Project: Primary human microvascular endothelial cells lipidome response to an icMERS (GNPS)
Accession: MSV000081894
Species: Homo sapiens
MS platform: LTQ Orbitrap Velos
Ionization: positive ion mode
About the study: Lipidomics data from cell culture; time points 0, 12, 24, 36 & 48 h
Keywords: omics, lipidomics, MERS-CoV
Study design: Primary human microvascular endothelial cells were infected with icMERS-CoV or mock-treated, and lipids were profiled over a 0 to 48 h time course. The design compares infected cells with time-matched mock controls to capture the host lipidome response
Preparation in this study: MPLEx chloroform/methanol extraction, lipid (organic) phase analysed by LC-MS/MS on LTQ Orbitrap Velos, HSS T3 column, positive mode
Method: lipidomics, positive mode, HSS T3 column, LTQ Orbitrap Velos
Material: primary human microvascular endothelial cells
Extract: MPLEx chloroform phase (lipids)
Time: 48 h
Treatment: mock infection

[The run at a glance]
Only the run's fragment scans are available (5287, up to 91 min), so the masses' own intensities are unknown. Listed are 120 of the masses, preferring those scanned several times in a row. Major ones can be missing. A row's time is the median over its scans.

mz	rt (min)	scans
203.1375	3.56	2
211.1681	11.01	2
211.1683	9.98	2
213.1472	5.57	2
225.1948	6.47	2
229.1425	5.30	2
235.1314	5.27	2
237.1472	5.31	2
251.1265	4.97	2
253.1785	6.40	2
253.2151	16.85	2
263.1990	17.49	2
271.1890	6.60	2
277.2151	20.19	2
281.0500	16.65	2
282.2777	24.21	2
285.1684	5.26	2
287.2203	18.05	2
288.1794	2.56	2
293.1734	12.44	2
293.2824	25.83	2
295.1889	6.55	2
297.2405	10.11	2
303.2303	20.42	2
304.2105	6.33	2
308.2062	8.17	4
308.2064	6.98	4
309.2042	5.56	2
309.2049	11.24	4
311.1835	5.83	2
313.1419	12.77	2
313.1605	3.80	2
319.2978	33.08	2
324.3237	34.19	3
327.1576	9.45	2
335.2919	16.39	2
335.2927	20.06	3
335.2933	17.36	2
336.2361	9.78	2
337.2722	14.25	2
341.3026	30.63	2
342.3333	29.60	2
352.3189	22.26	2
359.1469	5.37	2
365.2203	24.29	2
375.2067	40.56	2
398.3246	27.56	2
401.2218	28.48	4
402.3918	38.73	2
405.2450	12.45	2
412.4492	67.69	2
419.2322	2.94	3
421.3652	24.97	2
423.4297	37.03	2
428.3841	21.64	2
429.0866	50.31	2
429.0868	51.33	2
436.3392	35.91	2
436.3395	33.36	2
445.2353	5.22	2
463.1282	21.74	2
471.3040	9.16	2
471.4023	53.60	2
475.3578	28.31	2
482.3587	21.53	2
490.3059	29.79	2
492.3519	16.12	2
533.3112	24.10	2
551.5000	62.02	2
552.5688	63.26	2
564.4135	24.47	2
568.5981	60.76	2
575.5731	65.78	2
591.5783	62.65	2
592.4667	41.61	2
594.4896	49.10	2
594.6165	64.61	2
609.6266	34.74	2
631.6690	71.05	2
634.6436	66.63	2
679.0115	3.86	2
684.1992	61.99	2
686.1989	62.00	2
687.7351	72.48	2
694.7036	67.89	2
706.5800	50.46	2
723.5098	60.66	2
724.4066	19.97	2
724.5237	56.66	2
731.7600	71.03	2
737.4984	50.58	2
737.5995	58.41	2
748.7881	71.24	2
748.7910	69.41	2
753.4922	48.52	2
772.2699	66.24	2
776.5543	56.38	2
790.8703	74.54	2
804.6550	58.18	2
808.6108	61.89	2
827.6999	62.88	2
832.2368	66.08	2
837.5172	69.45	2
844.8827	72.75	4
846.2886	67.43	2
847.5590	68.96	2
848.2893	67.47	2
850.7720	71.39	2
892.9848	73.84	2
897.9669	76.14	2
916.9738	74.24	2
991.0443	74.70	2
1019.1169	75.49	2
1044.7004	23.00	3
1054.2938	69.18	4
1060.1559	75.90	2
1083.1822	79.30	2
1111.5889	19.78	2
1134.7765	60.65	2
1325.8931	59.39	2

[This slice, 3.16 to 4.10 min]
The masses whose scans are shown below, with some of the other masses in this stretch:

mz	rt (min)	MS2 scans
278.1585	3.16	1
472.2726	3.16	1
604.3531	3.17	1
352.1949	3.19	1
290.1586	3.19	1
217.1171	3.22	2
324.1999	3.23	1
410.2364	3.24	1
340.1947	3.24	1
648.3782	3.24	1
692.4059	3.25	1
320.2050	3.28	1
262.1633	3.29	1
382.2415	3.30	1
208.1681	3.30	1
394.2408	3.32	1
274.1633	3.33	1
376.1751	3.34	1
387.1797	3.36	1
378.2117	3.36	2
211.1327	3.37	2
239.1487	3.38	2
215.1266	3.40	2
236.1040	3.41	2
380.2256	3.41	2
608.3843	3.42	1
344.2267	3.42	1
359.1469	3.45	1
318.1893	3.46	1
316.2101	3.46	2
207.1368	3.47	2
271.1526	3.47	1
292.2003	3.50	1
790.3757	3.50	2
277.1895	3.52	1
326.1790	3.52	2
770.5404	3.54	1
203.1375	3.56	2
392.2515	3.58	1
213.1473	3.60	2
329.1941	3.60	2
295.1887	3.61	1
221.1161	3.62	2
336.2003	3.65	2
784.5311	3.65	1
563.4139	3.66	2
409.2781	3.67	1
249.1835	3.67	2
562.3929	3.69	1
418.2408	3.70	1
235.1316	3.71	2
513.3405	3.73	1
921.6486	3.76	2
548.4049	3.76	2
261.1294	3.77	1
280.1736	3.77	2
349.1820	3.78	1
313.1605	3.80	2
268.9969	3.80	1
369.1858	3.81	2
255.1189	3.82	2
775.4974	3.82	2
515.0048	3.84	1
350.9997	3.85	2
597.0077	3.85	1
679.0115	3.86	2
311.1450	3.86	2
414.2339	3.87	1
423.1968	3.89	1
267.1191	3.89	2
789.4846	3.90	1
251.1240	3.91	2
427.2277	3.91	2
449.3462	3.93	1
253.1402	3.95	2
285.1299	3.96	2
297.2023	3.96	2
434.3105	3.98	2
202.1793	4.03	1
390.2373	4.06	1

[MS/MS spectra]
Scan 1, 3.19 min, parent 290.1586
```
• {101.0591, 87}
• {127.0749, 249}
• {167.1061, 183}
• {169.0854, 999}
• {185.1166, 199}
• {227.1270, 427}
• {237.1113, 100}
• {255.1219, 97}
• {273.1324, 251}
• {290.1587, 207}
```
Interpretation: C13H24NO6+; most likely C13H20O6 as [M+NH4]+. No structure assigned. Estimated probability 0.92.
Peaks:
  290.1587 = precursor
  273.1324 = C13H21O6+
  255.1219 = C13H19O5+
  237.1113 = C13H17O4+
  227.1270 = C12H19O4+
  185.1166 = C10H17O3+
  169.0854 = C9H13O3+
  167.1061 = C10H15O2+
  127.0749 = C7H11O2+
  101.0591 = C5H9O2+
Possible structures for C13H20O6 [M+NH4]+ (probability):
  6,8-dioxotridecanedioic acid, O=C(O)CCCCC(=O)CC(=O)CCCCC(=O)O, p=0.05
  CCC1CC(=O)OC(C)CC(=O)OC(C)CC(=O)O1, p=0.03
  CC(C)(CC(=O)CC(=O)CC(C)(C)C(=O)O)C(=O)O (in silico), p=0.03
  none of these, p=0.89

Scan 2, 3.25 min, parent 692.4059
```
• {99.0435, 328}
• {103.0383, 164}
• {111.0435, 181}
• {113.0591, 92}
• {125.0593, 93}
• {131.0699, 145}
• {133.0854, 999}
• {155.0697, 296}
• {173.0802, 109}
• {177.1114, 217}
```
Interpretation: Best ion formula, uncertain: C30H62NO16+. Estimated probability 0.52.
Peaks:
  177.1114 = C8H17O4+
  173.0802 = C8H13O4+
  155.0697 = C8H11O3+
  133.0854 = C6H13O3+
  131.0699 = C6H11O3+
  125.0593 = C7H9O2+
  113.0591 = C6H9O2+
  111.0435 = C6H7O2+
  103.0383 = C4H7O3+
  99.0435 = C5H7O2+

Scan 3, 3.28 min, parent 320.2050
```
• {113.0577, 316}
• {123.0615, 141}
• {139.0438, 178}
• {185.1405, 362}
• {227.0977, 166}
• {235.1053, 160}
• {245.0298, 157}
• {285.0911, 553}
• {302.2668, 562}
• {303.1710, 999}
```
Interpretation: Best ion formula, uncertain: C15H30NO6+. This scan alone may not settle the call. Much of the strong signal is not assigned to this ion.

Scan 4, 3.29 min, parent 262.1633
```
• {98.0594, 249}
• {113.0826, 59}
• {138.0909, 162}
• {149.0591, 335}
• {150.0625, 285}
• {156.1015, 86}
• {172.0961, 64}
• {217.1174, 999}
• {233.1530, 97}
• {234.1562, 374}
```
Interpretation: By mass alone: 172.0961 C8H14NO3+, 156.1015 C8H14NO2+. No confident formula. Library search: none.

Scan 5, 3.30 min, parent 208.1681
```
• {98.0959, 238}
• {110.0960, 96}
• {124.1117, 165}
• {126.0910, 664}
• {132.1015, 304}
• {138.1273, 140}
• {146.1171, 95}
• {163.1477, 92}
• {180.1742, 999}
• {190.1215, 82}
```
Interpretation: Ion formula C13H22NO+; adduct and structure open. Estimated probability 0.95.
Peaks:
  180.1742 = C12H22N+
  163.1477 = C12H19+
  138.1273 = C9H16N+
  126.0910 = C7H12NO+
  124.1117 = C8H14N+
  110.0960 = C7H12N+
  98.0959 = C6H12N+

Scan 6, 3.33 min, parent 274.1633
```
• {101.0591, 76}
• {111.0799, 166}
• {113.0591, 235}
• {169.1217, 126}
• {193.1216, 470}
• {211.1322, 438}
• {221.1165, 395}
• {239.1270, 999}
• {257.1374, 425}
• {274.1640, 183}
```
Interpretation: C13H24NO5+; most likely C13H20O5 as [M+NH4]+. No structure assigned. Estimated probability 0.98.
Peaks:
  274.1640 = precursor
  257.1374 = C13H21O5+
  239.1270 = C13H19O4+
  221.1165 = C13H17O3+
  211.1322 = C12H19O3+
  193.1216 = C12H17O2+
  169.1217 = C10H17O2+
  113.0591 = C6H9O2+
  111.0799 = C7H11O+
  101.0591 = C5H9O2+
Possible structures for C13H20O5 [M+NH4]+ (probability):
  CC1CC(C)(C2OC(=O)C(C)C(O)C2C)OC1=O, p=0.23
  CC(=O)C1(C)CC2(O)CC(C)(C(C)=O)OC2(C)O1, p=0.08
  none of these, p=0.69

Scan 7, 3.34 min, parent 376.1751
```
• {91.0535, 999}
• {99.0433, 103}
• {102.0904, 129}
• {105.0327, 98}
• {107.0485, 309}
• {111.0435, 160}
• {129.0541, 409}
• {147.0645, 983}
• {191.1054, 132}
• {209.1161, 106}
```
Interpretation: C20H26NO6+; most likely C20H22O6 as [M+NH4]+. No structure assigned. Estimated probability 0.81.
Peaks:
  209.1161 = C12H17O3+
  191.1054 = C12H15O2+
  147.0645 = C6H11O4+
  129.0541 = C6H9O3+
  111.0435 = C6H7O2+
  107.0485 = C7H7O+
  105.0327 = C7H5O+
  99.0433 = C5H7O2+
  91.0535 = C7H7+
Possible structures for C20H22O6 [M+NH4]+ (probability):
  OCC(O)C1OC(c2ccccc2)OC2COC(c3ccccc3)OC21, p=0.13
  OC1COC(c2ccccc2)OC1C(O)C1COC(c2ccccc2)O1, p=0.08
  OCC1OC(c2ccccc2)OC2C(CO)OC(c3ccccc3)OC12, p=0.08
  OC(C1COC(c2ccccc2)O1)C(O)C1COC(c2ccccc2)O1, p=0.07
  OC1COC(c2ccccc2)OC(C2COC(c3ccccc3)O2)C1O, p=0.05
  none of these, p=0.59

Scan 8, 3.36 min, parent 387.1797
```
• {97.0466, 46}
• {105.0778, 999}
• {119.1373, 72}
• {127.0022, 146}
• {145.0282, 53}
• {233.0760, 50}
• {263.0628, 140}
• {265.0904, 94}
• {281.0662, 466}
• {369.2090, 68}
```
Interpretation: Best ion formula, uncertain: C22H27O6+. This scan alone may not settle the call. Much of the strong signal is not assigned to this ion.

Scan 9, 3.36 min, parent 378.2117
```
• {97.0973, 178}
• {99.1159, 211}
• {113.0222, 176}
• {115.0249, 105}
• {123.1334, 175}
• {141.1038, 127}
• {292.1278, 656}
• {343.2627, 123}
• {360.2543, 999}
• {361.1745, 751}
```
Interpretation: By mass alone: 113.0222 C5H5O3+, 99.1159 C7H15+. No confident formula. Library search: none.

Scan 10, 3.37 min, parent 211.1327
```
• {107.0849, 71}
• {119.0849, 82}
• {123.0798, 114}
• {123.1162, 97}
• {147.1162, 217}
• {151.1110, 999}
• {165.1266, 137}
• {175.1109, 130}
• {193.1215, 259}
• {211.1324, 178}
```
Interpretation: Ion formula C12H19O3+; adduct and structure open. Estimated probability 1.00.
Peaks:
  211.1324 = precursor
  193.1215 = C12H17O2+
  175.1109 = C12H15O+
  165.1266 = C11H17O+
  151.1110 = C10H15O+
  147.1162 = C11H15+
  123.1162 = C9H15+
  123.0798 = C8H11O+
  119.0849 = C9H11+
  107.0849 = C8H11+

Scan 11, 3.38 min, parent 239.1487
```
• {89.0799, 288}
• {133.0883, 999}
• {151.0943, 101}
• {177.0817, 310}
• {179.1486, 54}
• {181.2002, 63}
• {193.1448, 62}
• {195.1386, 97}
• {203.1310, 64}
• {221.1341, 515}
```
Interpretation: Ion formula C10H23O6+; adduct and structure open. This scan alone may not settle the call. Much of the strong signal is not assigned to this ion.

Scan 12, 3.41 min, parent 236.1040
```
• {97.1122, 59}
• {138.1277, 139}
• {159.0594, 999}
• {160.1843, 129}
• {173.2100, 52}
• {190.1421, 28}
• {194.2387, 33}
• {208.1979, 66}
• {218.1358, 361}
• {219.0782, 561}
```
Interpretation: Mass differences fit NH3 to 219.0782, H3PO4 to 138.1277. By mass alone: 138.1277 C9H16N+. No confident formula. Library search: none.

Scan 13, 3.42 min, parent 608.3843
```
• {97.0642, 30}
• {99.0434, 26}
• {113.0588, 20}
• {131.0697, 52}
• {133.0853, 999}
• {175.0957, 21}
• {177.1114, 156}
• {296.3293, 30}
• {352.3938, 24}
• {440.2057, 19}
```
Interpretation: [M+NH4]+ of C26H54O14; best candidate, uncertain: HO-PEG13-OH, OCCOCCOCCOCCOCCOCCOCCOCCOCCOCCOCCOCCOCCO. Estimated probability 0.60. Class: Organooxygen compounds.
Peaks:
  177.1114 = C8H17O4+
  133.0853 = C6H13O3+
  131.0697 = C6H11O3+
Possible structures for C26H54O14 [M+NH4]+ (probability):
  HO-PEG13-OH, OCCOCCOCCOCCOCCOCCOCCOCCOCCOCCOCCOCCOCCO, p=0.60
  none of these, p=0.40

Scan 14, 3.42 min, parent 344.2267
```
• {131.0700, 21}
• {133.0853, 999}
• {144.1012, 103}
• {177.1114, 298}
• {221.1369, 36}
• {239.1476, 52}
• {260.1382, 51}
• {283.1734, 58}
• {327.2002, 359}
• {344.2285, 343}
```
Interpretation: Best structure, with high confidence: heptaethylene glycol, OCCOCCOCCOCCOCCOCCOCCO (C14H30O8, [M+NH4]+). Estimated probability 0.99. Class: Organooxygen compounds.
Peaks:
  344.2285 = precursor
  327.2002 = C14H31O8+
  283.1734 = C12H27O7+ (piece *OCCOCCOCCOCCOCCOCCO)
  239.1476 = C10H23O6+ (piece *OCCOCCOCCOCCOCCO)
  177.1114 = C8H17O4+ (piece *CCOCCOCCOCCO)
  133.0853 = C6H13O3+ (piece *CCOCCOCCO)
Possible structures for C14H30O8 [M+NH4]+ (probability):
  heptaethylene glycol, OCCOCCOCCOCCOCCOCCOCCO, p=0.99
  none of these, p=0.01

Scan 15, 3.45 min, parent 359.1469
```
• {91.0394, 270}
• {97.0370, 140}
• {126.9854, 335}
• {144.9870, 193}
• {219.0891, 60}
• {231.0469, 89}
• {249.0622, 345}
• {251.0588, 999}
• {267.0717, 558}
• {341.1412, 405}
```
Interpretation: Best ion formula, uncertain: C20H23O6+. Much of the strong signal is not assigned to this ion.

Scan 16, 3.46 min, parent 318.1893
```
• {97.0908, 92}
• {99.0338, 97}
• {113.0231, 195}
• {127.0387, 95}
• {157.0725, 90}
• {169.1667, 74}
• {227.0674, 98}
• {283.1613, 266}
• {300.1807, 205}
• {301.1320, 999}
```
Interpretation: Best ion formula, uncertain: C15H28NO6+. This scan alone may not settle the call. Much of the strong signal is not assigned to this ion.

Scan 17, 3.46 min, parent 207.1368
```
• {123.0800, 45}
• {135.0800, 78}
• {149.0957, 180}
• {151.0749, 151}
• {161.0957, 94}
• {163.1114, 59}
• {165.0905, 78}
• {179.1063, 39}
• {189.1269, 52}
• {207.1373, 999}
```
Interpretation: Ion formula C13H19O2+; adduct and structure open. Estimated probability 0.98.
Peaks:
  207.1373 = precursor
  189.1269 = C13H17O+
  179.1063 = C11H15O2+
  165.0905 = C10H13O2+
  163.1114 = C11H15O+
  161.0957 = C11H13O+
  151.0749 = C9H11O2+
  149.0957 = C10H13O+
  135.0800 = C9H11O+
  123.0800 = C8H11O+

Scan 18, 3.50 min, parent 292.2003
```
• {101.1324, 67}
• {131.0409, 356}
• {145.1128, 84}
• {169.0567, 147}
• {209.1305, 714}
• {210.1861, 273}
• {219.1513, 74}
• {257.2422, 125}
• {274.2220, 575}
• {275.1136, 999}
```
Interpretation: Ion formula C16H26N3O2+; adduct and structure open. This scan alone may not settle the call.

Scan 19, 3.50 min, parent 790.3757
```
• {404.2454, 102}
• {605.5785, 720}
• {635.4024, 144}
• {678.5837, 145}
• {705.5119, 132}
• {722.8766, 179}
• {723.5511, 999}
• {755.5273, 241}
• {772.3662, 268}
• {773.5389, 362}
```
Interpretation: Best ion formula, uncertain: C44H56NO12+. Another ion of the same compound would help confirm this. Much of the strong signal is not assigned to this ion.

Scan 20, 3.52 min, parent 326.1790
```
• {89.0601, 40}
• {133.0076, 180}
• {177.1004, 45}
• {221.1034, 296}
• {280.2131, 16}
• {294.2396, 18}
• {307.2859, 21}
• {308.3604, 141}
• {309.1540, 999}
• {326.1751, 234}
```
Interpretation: Ion formula C13H28NO8+; adduct and structure open. This scan alone may not settle the call. Estimated probability 0.97.
Peaks:
  309.1540 = C13H25O8+
  221.1034 = C12H15NO3+•

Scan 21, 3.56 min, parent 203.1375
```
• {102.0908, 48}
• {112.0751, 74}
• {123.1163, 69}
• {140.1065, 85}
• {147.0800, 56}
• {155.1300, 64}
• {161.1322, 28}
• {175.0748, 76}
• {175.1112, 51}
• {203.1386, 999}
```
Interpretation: Mass differences fit C3H9NO2 to 112.0751. By mass alone: 140.1065 C8H14NO+, 112.0751 C6H10NO+, 102.0908 C5H12NO+. No confident formula. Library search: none.

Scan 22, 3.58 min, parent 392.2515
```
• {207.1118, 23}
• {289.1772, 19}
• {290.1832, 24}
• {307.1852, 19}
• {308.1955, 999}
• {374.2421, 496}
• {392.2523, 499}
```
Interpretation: Best ion formula, uncertain: C21H34N3O4+. This scan alone may not settle the call. Estimated probability 0.73.
Peaks:
  392.2523 = precursor
  374.2421 = C21H32N3O3+
  308.1955 = C16H26N3O3+

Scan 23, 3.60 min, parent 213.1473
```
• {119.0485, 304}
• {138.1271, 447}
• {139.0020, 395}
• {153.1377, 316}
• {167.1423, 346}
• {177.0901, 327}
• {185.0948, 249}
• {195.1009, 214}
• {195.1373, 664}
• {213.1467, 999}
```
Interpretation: Best ion formula, uncertain: C12H21O3+. This scan alone may not settle the call.

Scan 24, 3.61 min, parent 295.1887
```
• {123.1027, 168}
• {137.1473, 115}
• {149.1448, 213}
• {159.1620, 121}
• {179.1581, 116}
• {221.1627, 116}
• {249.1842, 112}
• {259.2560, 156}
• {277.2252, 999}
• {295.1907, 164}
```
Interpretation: Best ion formula, uncertain: C17H27O4+.

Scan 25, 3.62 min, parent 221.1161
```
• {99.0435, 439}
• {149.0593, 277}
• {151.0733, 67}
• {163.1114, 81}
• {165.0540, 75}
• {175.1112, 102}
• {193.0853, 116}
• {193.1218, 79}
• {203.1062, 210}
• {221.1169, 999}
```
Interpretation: Ion formula C13H17O3+; adduct and structure open. Estimated probability 1.00.
Peaks:
  221.1169 = precursor
  203.1062 = C13H15O2+
  193.1218 = C12H17O2+
  193.0853 = C11H13O3+
  175.1112 = C12H15O+
  165.0540 = C9H9O3+
  163.1114 = C11H15O+
  149.0593 = C9H9O2+
  99.0435 = C5H7O2+

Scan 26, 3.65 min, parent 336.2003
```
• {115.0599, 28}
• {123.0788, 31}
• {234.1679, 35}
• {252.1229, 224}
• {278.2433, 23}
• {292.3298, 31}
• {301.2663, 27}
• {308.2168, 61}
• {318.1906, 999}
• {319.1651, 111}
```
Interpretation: Best ion formula, uncertain: C15H30NO7+. Another ion of the same compound would help confirm this. Estimated probability 0.52.
Peaks:
  318.1906 = C15H28NO6+
  252.1229 = C13H18NO4+

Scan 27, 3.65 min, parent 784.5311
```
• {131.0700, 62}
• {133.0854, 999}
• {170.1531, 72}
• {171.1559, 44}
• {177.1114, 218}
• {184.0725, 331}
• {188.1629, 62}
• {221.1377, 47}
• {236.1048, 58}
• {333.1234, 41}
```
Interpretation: By mass alone: 133.0854 C6H13O3+, 131.0700 C6H11O3+. Possible markers: 133.0854 (polyethylene glycol unit). No confident formula. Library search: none.

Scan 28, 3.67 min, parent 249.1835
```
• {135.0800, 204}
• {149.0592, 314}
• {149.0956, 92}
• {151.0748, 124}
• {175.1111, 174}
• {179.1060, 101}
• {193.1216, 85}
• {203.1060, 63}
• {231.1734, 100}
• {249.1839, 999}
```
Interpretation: Ion formula C16H25O2+; adduct and structure open. Estimated probability 1.00.
Peaks:
  249.1839 = precursor
  231.1734 = C16H23O+
  193.1216 = C12H17O2+
  179.1060 = C11H15O2+
  175.1111 = C12H15O+
  151.0748 = C9H11O2+
  149.0956 = C10H13O+
  149.0592 = C9H9O2+
  135.0800 = C9H11O+

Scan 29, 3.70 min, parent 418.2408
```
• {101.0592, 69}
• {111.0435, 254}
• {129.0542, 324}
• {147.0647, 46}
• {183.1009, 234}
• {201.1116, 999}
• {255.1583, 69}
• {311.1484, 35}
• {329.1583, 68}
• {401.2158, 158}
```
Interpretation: Formula C20H32O8, ion [M+NH4]+. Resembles (AA-BD)2 cylic (O=C1CCCCC(=O)OCCCCOC(=O)CCCCC(=O)OCCCCO1) but not peak for peak; possibly an isomer.
Peaks:
  401.2158 = C20H33O8+
  255.1583 = C14H23O4+
  201.1116 = C10H17O4+
  183.1009 = C10H15O3+
  147.0647 = C6H11O4+
  129.0542 = C6H9O3+
  111.0435 = C6H7O2+
  101.0592 = C5H9O2+

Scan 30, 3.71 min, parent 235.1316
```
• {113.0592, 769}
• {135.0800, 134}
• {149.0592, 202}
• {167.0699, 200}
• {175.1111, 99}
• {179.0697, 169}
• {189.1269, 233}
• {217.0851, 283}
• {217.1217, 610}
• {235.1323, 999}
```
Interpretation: C14H19O3+; most likely C14H18O3 as [M+H]+. No structure assigned. Estimated probability 0.93.
Peaks:
  235.1323 = precursor
  217.1217 = C14H17O2+
  189.1269 = C13H17O+
  179.0697 = C10H11O3+
  175.1111 = C12H15O+
  167.0699 = C9H11O3+
  149.0592 = C9H9O2+
  135.0800 = C9H11O+
  113.0592 = C6H9O2+

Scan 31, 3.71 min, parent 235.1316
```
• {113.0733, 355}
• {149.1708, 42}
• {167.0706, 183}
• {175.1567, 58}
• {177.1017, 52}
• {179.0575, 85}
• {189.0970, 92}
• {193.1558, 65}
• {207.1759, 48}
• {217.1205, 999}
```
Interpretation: C14H19O3+; most likely C14H18O3 as [M+H]+. No structure assigned. Estimated probability 0.81.
Peaks:
  217.1205 = C14H17O2+
  167.0706 = C9H11O3+
Possible structures for C14H18O3 [M+H]+ (probability):
  Stiripentol, CC(C)(C)C(O)C=Cc1ccc2c(c1)OCO2, p=0.39
  none of these, p=0.61

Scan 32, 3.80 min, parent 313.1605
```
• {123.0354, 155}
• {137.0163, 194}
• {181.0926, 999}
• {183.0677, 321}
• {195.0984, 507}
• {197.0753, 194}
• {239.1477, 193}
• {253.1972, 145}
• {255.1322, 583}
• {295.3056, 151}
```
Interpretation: Best ion formula, uncertain: C14H26NaO6+. This scan alone may not settle the call. Much of the strong signal is not assigned to this ion.

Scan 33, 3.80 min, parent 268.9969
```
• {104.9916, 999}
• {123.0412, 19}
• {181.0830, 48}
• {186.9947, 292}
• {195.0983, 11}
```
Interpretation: Likely salt cluster ion: C6H9O6Na4+. This scan alone may not settle the call. Estimated probability 0.95.

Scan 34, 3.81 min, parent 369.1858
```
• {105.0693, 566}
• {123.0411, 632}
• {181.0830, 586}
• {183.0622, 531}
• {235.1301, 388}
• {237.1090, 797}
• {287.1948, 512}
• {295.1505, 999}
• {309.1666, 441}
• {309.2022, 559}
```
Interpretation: Mass differences fit C2H4O2 to 309.1666. By mass alone: 105.0693 C8H9+. Tentative formulas, best first: C17H30NaO7+, score 0.08. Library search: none.

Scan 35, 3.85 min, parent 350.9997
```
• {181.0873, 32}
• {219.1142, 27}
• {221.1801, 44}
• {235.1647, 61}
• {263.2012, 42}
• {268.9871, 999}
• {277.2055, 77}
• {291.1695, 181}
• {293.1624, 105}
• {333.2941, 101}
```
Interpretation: Likely salt cluster ion: C8H12O8Na5+. This scan alone may not settle the call. Estimated probability 0.95.

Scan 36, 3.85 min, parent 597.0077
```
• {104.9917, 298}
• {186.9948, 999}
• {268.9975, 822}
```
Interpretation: Likely salt cluster ion: C14H21O14Na8+. Estimated probability 0.94.

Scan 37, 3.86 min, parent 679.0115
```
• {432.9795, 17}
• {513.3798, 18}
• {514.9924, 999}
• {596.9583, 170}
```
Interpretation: Reads as inorganic or metal-containing ion. This scan alone may not settle the call. Estimated probability 0.78.

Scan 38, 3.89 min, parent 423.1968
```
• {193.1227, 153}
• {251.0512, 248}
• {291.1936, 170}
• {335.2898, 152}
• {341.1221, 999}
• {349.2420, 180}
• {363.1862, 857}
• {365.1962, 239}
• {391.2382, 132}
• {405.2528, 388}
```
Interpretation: Best ion formula, uncertain: C20H32NaO8+.

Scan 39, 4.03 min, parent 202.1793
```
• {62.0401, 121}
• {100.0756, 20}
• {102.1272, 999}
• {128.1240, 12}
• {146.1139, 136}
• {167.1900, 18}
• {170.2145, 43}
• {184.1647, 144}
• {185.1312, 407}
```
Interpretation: C11H24NO2+; most likely C11H23NO2 as [M+H]+. No structure assigned. Estimated probability 0.92.
Peaks:
  102.1272 = C6H16N+
Possible structures for C11H23NO2 [M+H]+ (probability):
  N-hexyl-5-hydroxypentanamide, CCCCCCNC(=O)CCCCO, p=0.19
  none of these, p=0.81

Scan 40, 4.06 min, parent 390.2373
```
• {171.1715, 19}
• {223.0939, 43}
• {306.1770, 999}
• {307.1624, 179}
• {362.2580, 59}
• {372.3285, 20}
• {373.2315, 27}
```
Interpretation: Best ion formula, uncertain: C21H32N3O4+. This scan alone may not settle the call. Much of the strong signal is not assigned to this ion.

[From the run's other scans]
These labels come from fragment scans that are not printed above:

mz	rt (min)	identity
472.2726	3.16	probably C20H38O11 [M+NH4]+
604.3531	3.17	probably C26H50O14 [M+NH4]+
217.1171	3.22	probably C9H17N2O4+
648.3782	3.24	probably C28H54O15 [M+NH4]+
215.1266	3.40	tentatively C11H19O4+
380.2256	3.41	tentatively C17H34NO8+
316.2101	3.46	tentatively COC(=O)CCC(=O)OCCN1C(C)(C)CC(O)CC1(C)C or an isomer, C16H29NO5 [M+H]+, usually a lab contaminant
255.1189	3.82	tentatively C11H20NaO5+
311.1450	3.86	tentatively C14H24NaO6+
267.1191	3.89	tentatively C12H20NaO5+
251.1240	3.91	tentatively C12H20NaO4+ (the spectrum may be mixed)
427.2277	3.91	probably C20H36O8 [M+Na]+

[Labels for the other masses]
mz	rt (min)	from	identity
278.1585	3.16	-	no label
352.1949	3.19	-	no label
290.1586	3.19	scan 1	probably C13H20O6 [M+NH4]+
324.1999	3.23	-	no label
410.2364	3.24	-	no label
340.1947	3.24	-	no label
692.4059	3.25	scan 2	tentatively C30H62NO16+
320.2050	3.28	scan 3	tentatively C15H30NO6+ (the spectrum may be mixed)
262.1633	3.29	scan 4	no label
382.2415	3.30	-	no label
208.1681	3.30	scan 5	C13H22NO+
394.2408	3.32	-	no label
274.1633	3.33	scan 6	probably C13H20O5 [M+NH4]+
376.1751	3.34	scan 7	probably C20H22O6 [M+NH4]+
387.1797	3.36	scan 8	tentatively C22H27O6+ (the spectrum may be mixed)
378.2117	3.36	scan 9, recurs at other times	no label (perhaps background, or a peak's tail)
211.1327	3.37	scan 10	C12H19O3+
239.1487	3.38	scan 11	probably C10H23O6+ (the spectrum may be mixed)
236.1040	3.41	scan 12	no label
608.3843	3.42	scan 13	tentatively HO-PEG13-OH, C26H54O14 [M+NH4]+, usually a lab contaminant
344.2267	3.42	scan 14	heptaethylene glycol, C14H30O8 [M+NH4]+, usually a lab contaminant
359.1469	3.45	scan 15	tentatively C20H23O6+ (the spectrum may be mixed)
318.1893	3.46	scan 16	tentatively C15H28NO6+ (the spectrum may be mixed)
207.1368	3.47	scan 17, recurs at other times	C13H19O2+ (perhaps background, or a peak's tail)
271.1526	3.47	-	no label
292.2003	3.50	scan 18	probably C16H26N3O2+
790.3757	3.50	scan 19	tentatively C44H56NO12+ (the spectrum may be mixed)
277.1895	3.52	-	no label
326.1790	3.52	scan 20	probably C13H28NO8+
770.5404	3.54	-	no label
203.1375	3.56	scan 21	no label
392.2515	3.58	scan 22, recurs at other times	tentatively C21H34N3O4+ (perhaps background, or a peak's tail)
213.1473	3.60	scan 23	tentatively C12H21O3+
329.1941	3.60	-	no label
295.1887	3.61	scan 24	tentatively C17H27O4+
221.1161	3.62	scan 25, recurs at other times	C13H17O3+ (perhaps background, or a peak's tail)
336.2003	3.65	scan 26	tentatively C15H30NO7+
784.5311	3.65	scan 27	no label
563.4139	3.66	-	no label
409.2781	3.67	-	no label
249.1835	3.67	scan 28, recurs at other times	C16H25O2+ (perhaps background, or a peak's tail)
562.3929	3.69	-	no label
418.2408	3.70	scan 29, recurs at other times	tentatively (AA-BD)2 cylic or an isomer, C20H32O8 [M+NH4]+, usually a lab contaminant (perhaps background, or a peak's tail)
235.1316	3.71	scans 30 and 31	probably C14H18O3 [M+H]+
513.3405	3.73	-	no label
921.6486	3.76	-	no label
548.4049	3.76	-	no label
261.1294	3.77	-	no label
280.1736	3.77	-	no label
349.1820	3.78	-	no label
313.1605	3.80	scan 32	tentatively C14H26NaO6+ (the spectrum may be mixed)
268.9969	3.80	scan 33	probably a salt cluster ion
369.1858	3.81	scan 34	no label
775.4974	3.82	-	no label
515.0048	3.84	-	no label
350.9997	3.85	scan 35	probably a salt cluster ion
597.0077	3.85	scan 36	probably a salt cluster ion
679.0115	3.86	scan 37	probably an inorganic or metal-containing ion
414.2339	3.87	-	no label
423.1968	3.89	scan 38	tentatively C20H32NaO8+
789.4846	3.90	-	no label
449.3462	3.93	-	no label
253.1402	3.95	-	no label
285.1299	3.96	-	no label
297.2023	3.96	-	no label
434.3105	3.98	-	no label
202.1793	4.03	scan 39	probably C11H23NO2 [M+H]+
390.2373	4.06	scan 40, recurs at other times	tentatively C21H32N3O4+ (the spectrum may be mixed) (perhaps background, or a peak's tail)